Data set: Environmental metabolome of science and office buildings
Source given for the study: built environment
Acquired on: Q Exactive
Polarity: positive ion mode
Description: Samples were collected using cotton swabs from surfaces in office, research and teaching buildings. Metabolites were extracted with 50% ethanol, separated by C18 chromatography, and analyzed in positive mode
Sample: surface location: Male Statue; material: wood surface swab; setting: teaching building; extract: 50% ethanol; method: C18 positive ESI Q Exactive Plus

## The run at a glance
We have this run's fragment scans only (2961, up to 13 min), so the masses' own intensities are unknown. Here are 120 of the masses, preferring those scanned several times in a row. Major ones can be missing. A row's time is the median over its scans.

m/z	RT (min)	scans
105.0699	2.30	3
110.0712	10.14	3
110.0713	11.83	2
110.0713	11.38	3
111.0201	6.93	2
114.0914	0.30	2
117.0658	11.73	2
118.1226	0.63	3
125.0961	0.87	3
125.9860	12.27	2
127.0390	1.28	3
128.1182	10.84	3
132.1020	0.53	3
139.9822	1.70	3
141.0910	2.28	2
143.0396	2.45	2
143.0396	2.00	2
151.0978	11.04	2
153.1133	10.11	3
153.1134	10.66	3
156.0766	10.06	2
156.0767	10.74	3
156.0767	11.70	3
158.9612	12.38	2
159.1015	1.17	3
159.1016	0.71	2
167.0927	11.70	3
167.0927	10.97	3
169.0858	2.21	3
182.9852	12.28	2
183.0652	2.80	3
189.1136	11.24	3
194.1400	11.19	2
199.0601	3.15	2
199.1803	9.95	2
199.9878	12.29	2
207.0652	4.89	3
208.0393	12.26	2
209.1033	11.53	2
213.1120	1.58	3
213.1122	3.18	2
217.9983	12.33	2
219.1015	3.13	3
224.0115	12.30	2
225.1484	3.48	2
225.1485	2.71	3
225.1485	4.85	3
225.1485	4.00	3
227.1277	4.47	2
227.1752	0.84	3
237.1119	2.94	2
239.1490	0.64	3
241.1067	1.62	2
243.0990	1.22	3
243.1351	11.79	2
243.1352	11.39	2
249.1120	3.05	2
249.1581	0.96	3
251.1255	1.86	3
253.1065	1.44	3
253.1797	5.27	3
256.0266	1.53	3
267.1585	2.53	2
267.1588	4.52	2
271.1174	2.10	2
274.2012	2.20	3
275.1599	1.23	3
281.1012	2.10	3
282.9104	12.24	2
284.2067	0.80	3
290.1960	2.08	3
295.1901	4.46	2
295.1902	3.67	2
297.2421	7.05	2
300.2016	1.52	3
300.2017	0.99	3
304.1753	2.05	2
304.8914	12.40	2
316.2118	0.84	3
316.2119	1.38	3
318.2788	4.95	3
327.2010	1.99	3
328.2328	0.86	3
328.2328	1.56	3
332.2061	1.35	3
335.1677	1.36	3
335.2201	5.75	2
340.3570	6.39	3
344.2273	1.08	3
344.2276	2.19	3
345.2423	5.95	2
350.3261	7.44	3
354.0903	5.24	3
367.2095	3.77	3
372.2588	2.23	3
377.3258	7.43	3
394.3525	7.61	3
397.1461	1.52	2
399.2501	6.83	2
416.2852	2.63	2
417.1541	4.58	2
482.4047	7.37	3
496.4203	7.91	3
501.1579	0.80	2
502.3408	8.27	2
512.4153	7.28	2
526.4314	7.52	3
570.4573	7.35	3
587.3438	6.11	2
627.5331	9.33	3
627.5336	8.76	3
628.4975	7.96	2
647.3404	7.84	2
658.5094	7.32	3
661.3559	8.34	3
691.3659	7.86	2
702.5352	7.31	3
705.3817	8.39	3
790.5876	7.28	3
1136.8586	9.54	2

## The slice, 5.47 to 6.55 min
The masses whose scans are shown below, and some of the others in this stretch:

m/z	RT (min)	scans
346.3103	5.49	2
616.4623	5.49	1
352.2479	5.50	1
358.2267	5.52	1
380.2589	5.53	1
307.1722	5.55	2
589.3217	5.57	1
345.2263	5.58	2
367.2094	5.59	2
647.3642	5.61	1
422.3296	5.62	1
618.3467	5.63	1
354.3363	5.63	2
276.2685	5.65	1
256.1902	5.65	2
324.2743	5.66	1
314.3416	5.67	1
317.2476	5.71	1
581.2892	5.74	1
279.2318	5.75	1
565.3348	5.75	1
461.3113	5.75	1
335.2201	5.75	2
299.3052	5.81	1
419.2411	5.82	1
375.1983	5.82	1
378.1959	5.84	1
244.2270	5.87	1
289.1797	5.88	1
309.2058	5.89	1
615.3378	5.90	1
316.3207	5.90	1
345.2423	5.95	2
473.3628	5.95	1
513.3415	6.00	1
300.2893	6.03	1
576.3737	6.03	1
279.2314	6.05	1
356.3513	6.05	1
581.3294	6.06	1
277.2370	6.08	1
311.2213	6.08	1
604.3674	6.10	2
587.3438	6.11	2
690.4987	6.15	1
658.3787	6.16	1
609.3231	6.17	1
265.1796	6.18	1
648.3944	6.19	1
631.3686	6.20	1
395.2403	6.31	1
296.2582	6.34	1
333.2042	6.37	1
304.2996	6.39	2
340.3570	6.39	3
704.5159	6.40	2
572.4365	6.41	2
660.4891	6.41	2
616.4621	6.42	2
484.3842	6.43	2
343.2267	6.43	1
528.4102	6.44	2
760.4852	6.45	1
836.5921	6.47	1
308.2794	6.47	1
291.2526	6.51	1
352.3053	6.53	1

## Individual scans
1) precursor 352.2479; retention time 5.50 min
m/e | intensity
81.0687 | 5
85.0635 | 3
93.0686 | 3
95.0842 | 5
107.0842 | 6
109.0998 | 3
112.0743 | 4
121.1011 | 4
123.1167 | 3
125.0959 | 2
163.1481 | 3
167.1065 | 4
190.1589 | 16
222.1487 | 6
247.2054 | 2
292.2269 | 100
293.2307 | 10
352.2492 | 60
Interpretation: Losses from the precursor: C2H4O2 to 292.2269. Likely formula C20H33NO4 ([M+H]+, ion C20H34NO4+). (p = 0.76)

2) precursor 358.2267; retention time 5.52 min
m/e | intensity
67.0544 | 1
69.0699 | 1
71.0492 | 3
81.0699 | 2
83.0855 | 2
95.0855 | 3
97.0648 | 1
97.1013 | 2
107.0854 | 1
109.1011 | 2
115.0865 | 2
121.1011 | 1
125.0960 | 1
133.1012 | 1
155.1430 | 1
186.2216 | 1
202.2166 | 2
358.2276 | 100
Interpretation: Small ions: 109.1011 C8H13+, 95.0855 C7H11+, 83.0855 C6H11+, 81.0699 C6H9+, 71.0492 C4H7O+. No confident formula. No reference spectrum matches.

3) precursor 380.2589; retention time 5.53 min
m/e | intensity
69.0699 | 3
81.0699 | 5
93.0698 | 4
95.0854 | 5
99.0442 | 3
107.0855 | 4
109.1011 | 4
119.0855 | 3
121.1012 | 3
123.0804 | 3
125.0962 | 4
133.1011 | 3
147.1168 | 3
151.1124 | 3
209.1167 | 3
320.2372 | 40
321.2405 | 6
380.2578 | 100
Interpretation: Losses from the precursor: C2H4O2 to 320.2372. Small ions: 125.0962 C8H13O+, 109.1011 C8H13+, 107.0855 C8H11+, 95.0854 C7H11+, 81.0699 C6H9+. Tentative formulas, best first: C25H34NO2+ 0.25. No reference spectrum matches.

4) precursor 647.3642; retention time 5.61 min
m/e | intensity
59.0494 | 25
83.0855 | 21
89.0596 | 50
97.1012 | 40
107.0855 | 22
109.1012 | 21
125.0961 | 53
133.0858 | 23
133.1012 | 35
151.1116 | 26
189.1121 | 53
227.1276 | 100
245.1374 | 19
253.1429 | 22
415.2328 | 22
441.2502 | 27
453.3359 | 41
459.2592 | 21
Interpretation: Ion formula probably C32H55O13+. (p = 0.59)

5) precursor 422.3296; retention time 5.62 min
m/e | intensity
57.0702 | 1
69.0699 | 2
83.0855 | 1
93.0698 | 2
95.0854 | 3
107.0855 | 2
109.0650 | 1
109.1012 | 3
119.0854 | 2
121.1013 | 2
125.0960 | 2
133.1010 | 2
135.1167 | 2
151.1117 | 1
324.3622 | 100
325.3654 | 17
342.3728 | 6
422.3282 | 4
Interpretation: Tentative formulas, best first: C22H48NO4S+ 0.21. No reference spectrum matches.

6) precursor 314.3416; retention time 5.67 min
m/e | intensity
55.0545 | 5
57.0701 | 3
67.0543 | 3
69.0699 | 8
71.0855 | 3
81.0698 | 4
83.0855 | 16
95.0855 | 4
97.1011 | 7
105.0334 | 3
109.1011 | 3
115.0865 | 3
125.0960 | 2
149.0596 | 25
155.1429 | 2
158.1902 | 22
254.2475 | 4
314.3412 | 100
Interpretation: Ion formula probably C20H44NO+. This scan alone may not settle the call. (p = 0.85)

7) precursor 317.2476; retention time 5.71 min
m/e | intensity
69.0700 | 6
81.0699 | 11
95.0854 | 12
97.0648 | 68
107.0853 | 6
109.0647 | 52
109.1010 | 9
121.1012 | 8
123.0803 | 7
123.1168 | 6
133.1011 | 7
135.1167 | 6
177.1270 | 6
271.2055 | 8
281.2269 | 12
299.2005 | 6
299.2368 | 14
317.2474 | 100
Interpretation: Losses from the precursor: H2O to 299.2368, 2 H2O to 281.2269, C2H6O to 271.2055. [M+H]+ of C21H32O2; best candidate, uncertain: 20-hydroxypregn-4-en-3-one, CC(O)C1CCC2C3CCC4=CC(=O)CCC4(C)C3CCC12C. (p = 0.56). Likely class: Steroids and steroid derivatives.
Candidates for C21H32O2 [M+H]+, with the chance of each: 20-hydroxypregn-4-en-3-one, CC(O)C1CCC2C3CCC4=CC(=O)CCC4(C)C3CCC12C: 0.56 | Calusterone, CC1CC2=CC(=O)CCC2(C)C2CCC3(C)C(CCC3(C)O)C12: 0.07 | CC1CC2=CC(=O)CCC2(C)C2CCC3(C)C(O)CCC3C12C: 0.04 | other: 0.33

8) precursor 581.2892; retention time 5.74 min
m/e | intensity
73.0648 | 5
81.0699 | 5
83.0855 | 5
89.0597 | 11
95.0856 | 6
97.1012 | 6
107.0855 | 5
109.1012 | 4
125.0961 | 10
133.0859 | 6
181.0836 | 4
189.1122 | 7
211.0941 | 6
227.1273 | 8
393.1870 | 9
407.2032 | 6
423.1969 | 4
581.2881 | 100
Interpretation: Small ions: 133.0859 C6H13O3+, 125.0961 C8H13O+, 97.1012 C7H13+, 95.0856 C7H11+, 89.0597 C4H9O2+. No confident formula. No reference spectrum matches.

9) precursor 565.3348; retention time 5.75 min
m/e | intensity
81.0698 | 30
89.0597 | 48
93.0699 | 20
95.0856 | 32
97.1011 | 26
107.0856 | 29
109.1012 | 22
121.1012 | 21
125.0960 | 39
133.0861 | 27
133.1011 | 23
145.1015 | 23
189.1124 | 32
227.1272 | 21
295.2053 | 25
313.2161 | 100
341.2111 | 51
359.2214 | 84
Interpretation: Likely formula C26H54O10 ([M+K]+, ion C26H54KO10+). Another ion of the same compound would help confirm this. (p = 0.82)

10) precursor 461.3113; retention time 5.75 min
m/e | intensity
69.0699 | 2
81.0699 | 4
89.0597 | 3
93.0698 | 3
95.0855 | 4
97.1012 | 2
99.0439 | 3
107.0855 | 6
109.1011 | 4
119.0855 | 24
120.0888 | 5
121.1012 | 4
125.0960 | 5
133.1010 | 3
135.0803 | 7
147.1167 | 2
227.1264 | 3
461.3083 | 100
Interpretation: Tentative formulas, best first: C24H45O8+ 0.50; C25H41N4O4+ 0.09. Top candidate: [M+H]+ of C24H44O8. Assuming C24H45O8+: assigned ions: 135.0803 C9H11O+, 119.0855 C9H11+. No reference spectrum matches.

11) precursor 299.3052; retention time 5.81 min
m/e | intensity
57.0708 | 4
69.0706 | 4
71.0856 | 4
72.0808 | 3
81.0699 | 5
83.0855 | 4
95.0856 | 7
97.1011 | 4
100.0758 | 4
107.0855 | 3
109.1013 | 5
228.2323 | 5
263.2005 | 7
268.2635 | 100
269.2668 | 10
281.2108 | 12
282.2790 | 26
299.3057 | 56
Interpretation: Losses from the precursor: NH3 to 282.2790, CH5N to 268.2635. Fragments: 282.2790 C18H36NO+, 268.2635 C17H34NO+, 95.0856 C7H11+. [M+H]+ of C18H38N2O; a weak lead is N-[3-(methylamino)propyl]tetradecanamide, CCCCCCCCCCCCCC(=O)NCCCNC or something close to it. (p = 0.61)

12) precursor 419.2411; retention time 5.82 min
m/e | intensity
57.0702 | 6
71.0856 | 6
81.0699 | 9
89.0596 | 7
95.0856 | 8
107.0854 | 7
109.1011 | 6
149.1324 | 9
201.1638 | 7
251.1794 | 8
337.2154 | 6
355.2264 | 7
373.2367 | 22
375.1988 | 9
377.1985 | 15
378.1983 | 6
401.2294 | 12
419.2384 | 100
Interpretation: Losses from the precursor: CH2O2 to 373.2367. Small ions: 149.1324 C11H17+, 107.0854 C8H11+, 95.0856 C7H11+, 89.0596 C4H9O2+, 81.0699 C6H9+. No confident formula. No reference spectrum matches.

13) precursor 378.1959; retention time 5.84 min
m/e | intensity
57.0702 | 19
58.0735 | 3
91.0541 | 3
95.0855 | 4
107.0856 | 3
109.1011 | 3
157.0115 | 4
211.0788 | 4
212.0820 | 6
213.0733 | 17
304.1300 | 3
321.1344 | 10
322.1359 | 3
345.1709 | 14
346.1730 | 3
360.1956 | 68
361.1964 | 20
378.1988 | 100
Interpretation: Small ions: 95.0855 C7H11+, 57.0702 C4H9+. No confident formula. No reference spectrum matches.

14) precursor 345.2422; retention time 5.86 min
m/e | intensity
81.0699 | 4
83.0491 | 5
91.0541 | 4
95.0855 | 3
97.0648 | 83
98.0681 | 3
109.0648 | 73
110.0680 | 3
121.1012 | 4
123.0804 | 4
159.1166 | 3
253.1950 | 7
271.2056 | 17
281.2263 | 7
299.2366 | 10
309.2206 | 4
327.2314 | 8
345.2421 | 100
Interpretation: Losses from the precursor: CH2O2 to 299.2366. Assigned product ions: 327.2314 C22H31O2+, 299.2366 C21H31O+, 271.2056 C19H27O+, 253.1950 C19H25+, 109.0648 C7H9O+, 97.0648 C6H9O+. [M+H]+ of C22H32O3; best candidate, uncertain: 3-oxo-23,24-bisnor-4-cholenoate, CC(C(=O)O)C1CCC2C3CCC4=CC(=O)CCC4(C)C3CCC12C. (p = 0.57). Likely class: Steroids and steroid derivatives.
Candidates for C22H32O3 [M+H]+, with the chance of each: 3-oxo-23,24-bisnor-4-cholenoate, CC(C(=O)O)C1CCC2C3CCC4=CC(=O)CCC4(C)C3CCC12C: 0.57 | CC(O)(C=O)C1CCC2C3CCC4=CC(=O)CCC4(C)C3CCC21C: 0.06 | Testosterone propionate, CCC(=O)OC1CCC2C3CC=C4CC(=O)CCC4(C)C3CCC12C: 0.04 | other: 0.33

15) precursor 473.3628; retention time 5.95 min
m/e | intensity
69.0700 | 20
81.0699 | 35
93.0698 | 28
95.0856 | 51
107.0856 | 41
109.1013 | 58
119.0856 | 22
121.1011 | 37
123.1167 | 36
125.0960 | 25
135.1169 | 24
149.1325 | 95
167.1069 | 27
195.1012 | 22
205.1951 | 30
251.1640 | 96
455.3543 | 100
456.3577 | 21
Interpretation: Small ions: 149.1325 C11H17+, 121.1011 C9H13+, 109.1013 C8H13+, 107.0856 C8H11+, 95.0856 C7H11+. No confident formula. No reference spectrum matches.

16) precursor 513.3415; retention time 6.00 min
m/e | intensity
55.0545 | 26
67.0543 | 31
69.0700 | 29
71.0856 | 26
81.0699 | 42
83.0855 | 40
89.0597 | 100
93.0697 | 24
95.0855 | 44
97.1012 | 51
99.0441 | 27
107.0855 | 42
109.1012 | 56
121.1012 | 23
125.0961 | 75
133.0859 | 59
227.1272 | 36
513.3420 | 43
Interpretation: Ion formula probably C26H50NaO8+. This scan alone may not settle the call. (p = 0.60)

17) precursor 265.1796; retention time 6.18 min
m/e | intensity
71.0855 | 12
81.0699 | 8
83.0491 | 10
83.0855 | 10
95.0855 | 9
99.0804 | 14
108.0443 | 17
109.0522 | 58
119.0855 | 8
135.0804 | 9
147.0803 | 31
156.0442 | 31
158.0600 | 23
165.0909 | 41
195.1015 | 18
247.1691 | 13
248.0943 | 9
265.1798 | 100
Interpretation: Losses from the precursor: H2O to 247.1691. Ion formula C16H25O3+; adduct and structure open. (p = 0.98)

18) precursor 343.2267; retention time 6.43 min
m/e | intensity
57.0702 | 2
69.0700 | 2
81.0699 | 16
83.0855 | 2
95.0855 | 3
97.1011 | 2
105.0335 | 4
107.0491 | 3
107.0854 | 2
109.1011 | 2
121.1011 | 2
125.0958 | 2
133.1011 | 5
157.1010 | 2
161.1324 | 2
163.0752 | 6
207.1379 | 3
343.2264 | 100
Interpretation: Ion formula C22H31O3+; adduct and structure open. (p = 0.99)

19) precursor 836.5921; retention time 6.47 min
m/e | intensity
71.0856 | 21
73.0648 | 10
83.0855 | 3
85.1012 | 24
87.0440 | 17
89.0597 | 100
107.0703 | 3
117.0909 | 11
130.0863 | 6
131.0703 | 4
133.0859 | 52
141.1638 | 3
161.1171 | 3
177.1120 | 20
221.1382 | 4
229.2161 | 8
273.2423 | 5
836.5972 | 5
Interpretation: Likely formula C40H82O16 ([M+NH4]+, ion C40H86NO16+). (p = 0.98). Likely class: Organooxygen compounds.
Candidates for C40H82O16 [M+NH4]+, with the chance of each: CCCCCCCCCCOCCOCCOCCOCCOCCOCCOCCOCCOCCOCCOCCOCCOCCOCCOCCO: 0.43 | other: 0.57

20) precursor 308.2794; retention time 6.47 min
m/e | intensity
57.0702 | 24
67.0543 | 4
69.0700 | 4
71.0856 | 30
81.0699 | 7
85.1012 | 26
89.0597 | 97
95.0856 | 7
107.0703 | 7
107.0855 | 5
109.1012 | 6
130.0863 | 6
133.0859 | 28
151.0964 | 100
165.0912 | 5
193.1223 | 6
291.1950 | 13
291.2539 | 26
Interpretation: Likely formula C16H34O4 ([M+NH4]+, ion C16H38NO4+). (p = 0.95). Likely class: Organooxygen compounds.
Candidates for C16H34O4 [M+NH4]+, with the chance of each: 2-[2-(2-decoxyethoxy)ethoxy]ethanol, CCCCCCCCCCOCCOCCOCCO: 0.49 | 2-[2-[2-(8-methylnonoxy)ethoxy]ethoxy]ethanol, CC(C)CCCCCCCOCCOCCOCCO: 0.14 | 2-[2-[2-(3-methylnonoxy)ethoxy]ethoxy]ethanol, CCCCCCC(C)CCOCCOCCOCCO: 0.06 | 2-[2-[2-(7-methylnonoxy)ethoxy]ethoxy]ethanol, CCC(C)CCCCCCOCCOCCOCCO: 0.04 | other: 0.27

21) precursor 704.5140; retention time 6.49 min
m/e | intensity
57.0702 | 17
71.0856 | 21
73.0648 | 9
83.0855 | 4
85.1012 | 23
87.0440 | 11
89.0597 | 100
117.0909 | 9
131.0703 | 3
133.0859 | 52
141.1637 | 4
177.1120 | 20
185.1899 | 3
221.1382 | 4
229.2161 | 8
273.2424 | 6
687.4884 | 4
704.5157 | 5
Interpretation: Assigned product ions: 133.0859 C6H13O3+, 89.0597 C4H9O2+, 85.1012 C6H13+. [M+NH4]+ of C34H70O13; a weak lead is CCCCCCCCCCOCCOCCOCCOCCOCCOCCOCCOCCOCCOCCOCCOCCO or something close to it. (p = 0.53) Likely class: Organooxygen compounds.

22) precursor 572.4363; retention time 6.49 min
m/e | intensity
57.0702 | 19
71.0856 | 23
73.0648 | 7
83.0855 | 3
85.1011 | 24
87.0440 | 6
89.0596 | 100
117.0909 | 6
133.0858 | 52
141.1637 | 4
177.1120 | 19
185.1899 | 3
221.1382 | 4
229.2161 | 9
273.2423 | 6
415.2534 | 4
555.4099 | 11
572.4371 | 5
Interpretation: Losses from the precursor: NH3 to 555.4099. [M+NH4]+ of C28H58O10; a weak lead is CCCCCCCCCCOCCOCCOCCOCCOCCOCCOCCOCCOCCO or something close to it. (p = 0.54) Likely class: Organooxygen compounds.

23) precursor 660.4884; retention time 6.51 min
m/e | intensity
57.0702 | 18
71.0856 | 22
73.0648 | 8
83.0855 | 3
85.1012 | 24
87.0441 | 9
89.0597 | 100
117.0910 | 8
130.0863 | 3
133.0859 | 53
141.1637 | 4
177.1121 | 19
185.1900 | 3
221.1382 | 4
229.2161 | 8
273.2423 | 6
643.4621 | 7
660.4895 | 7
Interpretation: Fragments: 133.0859 C6H13O3+, 89.0597 C4H9O2+. [M+NH4]+ of C32H66O12; a weak lead is CCCCCCCCCCOCCOCCOCCOCCOCCOCCOCCOCCOCCOCCOCCO or something close to it. (p = 0.61) Likely class: Organooxygen compounds.

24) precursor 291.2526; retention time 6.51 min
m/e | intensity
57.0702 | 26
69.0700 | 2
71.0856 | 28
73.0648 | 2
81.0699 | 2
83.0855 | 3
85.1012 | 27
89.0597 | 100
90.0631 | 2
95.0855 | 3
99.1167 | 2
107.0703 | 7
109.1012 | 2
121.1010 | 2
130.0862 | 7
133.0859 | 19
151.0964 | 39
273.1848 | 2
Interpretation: Appears at about the same time as scan 20, and the two masses fit one molecule, C16H34O4, as [M+NH4]+ there and [M+H]+ here. Peaks explained: 151.0964 C6H15O4+, 71.0856 C5H11+. [M+H]+ of C16H34O4; a weak lead is 2-[2-(2-decoxyethoxy)ethoxy]ethanol, CCCCCCCCCCOCCOCCOCCO or something close to it. (p = 0.53) Likely class: Organooxygen compounds.

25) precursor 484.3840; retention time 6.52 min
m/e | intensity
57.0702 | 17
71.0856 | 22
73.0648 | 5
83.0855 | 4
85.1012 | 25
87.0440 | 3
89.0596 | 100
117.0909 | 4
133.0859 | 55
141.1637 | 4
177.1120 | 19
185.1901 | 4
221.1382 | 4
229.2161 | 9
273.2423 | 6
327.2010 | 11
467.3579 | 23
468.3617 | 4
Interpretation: Losses from the precursor: NH3 to 467.3579. Assigned product ions: 467.3579 C24H51O8+, 133.0859 C6H13O3+, 89.0596 C4H9O2+, 85.1012 C6H13+. [M+NH4]+ of C24H50O8; a weak lead is CCCCCCCCCCOCCOCCOCCOCCOCCOCCOCCO or something close to it. (p = 0.68) Likely class: Organooxygen compounds.

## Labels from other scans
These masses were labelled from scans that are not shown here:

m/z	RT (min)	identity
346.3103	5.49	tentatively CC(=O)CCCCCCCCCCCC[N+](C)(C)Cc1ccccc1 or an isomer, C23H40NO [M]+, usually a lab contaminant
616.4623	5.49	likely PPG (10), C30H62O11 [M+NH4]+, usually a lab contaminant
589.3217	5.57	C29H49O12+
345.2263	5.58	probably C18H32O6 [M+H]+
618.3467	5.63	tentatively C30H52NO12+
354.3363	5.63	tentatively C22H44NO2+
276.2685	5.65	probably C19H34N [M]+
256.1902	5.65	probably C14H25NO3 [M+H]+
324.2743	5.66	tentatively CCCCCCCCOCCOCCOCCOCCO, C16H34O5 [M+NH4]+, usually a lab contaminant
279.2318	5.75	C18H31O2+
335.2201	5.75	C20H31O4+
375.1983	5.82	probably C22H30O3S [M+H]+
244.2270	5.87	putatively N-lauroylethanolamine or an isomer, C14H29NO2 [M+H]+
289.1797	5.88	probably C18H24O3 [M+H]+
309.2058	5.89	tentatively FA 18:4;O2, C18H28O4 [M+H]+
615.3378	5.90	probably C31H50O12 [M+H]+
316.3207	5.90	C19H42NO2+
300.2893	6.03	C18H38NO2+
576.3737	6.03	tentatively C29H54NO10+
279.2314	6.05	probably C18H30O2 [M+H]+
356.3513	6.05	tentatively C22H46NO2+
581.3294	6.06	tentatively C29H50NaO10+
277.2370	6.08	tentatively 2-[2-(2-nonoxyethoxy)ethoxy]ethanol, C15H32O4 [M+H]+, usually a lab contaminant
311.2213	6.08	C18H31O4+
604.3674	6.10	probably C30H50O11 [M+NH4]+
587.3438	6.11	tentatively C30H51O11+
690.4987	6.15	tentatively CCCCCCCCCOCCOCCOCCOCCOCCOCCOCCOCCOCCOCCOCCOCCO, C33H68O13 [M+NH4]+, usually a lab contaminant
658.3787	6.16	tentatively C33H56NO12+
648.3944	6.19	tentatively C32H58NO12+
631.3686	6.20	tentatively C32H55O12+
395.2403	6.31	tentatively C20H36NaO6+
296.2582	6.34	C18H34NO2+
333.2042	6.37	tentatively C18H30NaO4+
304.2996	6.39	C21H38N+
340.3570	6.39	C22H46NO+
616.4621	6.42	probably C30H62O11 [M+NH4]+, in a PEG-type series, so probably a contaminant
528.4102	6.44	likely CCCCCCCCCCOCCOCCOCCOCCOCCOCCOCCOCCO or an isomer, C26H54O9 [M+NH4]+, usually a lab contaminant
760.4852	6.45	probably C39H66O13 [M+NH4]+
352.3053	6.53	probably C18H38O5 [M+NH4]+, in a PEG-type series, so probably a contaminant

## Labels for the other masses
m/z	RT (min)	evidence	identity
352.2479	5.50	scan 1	probably C20H33NO4 [M+H]+
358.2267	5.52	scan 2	no label
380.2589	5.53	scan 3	no label
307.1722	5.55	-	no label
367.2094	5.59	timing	probably [M+Na]+ of the molecule that gives 345.2263 (C18H32O6)
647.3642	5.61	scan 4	tentatively C32H55O13+
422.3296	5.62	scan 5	no label
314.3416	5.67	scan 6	tentatively C20H44NO+
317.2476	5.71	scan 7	tentatively 20-hydroxypregn-4-en-3-one, C21H32O2 [M+H]+
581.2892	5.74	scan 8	no label
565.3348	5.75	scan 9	probably C26H54O10 [M+K]+
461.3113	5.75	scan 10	no label
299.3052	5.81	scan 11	tentatively N-[3-(methylamino)propyl]tetradecanamide or an isomer, C18H38N2O [M+H]+, usually a lab contaminant
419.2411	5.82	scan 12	no label
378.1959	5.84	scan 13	no label
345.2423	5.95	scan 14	tentatively 3-oxo-23,24-bisnor-4-cholenoate, C22H32O3 [M+H]+
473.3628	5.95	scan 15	no label
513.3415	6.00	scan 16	tentatively C26H50NaO8+
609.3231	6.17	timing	probably [M+Na]+ of the molecule that gives 604.3674 (C30H50O11)
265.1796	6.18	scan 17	C16H25O3+
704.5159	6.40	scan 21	tentatively CCCCCCCCCCOCCOCCOCCOCCOCCOCCOCCOCCOCCOCCOCCOCCO or an isomer, C34H70O13 [M+NH4]+, usually a lab contaminant
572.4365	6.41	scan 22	tentatively CCCCCCCCCCOCCOCCOCCOCCOCCOCCOCCOCCOCCO or an isomer, C28H58O10 [M+NH4]+, usually a lab contaminant
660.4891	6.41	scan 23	tentatively CCCCCCCCCCOCCOCCOCCOCCOCCOCCOCCOCCOCCOCCOCCO or an isomer, C32H66O12 [M+NH4]+, usually a lab contaminant
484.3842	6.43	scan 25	tentatively CCCCCCCCCCOCCOCCOCCOCCOCCOCCOCCO or an isomer, C24H50O8 [M+NH4]+, usually a lab contaminant
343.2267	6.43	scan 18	C22H31O3+
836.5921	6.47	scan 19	probably C40H82O16 [M+NH4]+
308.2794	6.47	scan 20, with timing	probably [M+NH4]+ of the molecule that gives 291.2526 (tentatively 2-[2-(2-decoxyethoxy)ethoxy]ethanol or an isomer), usually a lab contaminant
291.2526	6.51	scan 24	tentatively 2-[2-(2-decoxyethoxy)ethoxy]ethanol or an isomer, C16H34O4 [M+H]+, usually a lab contaminant

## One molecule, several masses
- At 5.58 min, 2 masses probably come from one molecule, C18H32O6: 345.2263 [M+H]+ and 367.2094 [M+Na]+.
- At 6.10 min, 2 masses probably come from one molecule, C30H50O11: 604.3674 [M+NH4]+ and 609.3231 [M+Na]+.
- At 6.51 min, 2 masses probably come from one molecule, tentatively 2-[2-(2-decoxyethoxy)ethoxy]ethanol or an isomer (C16H34O4), usually a lab contaminant: 291.2526 [M+H]+ and 308.2794 [M+NH4]+.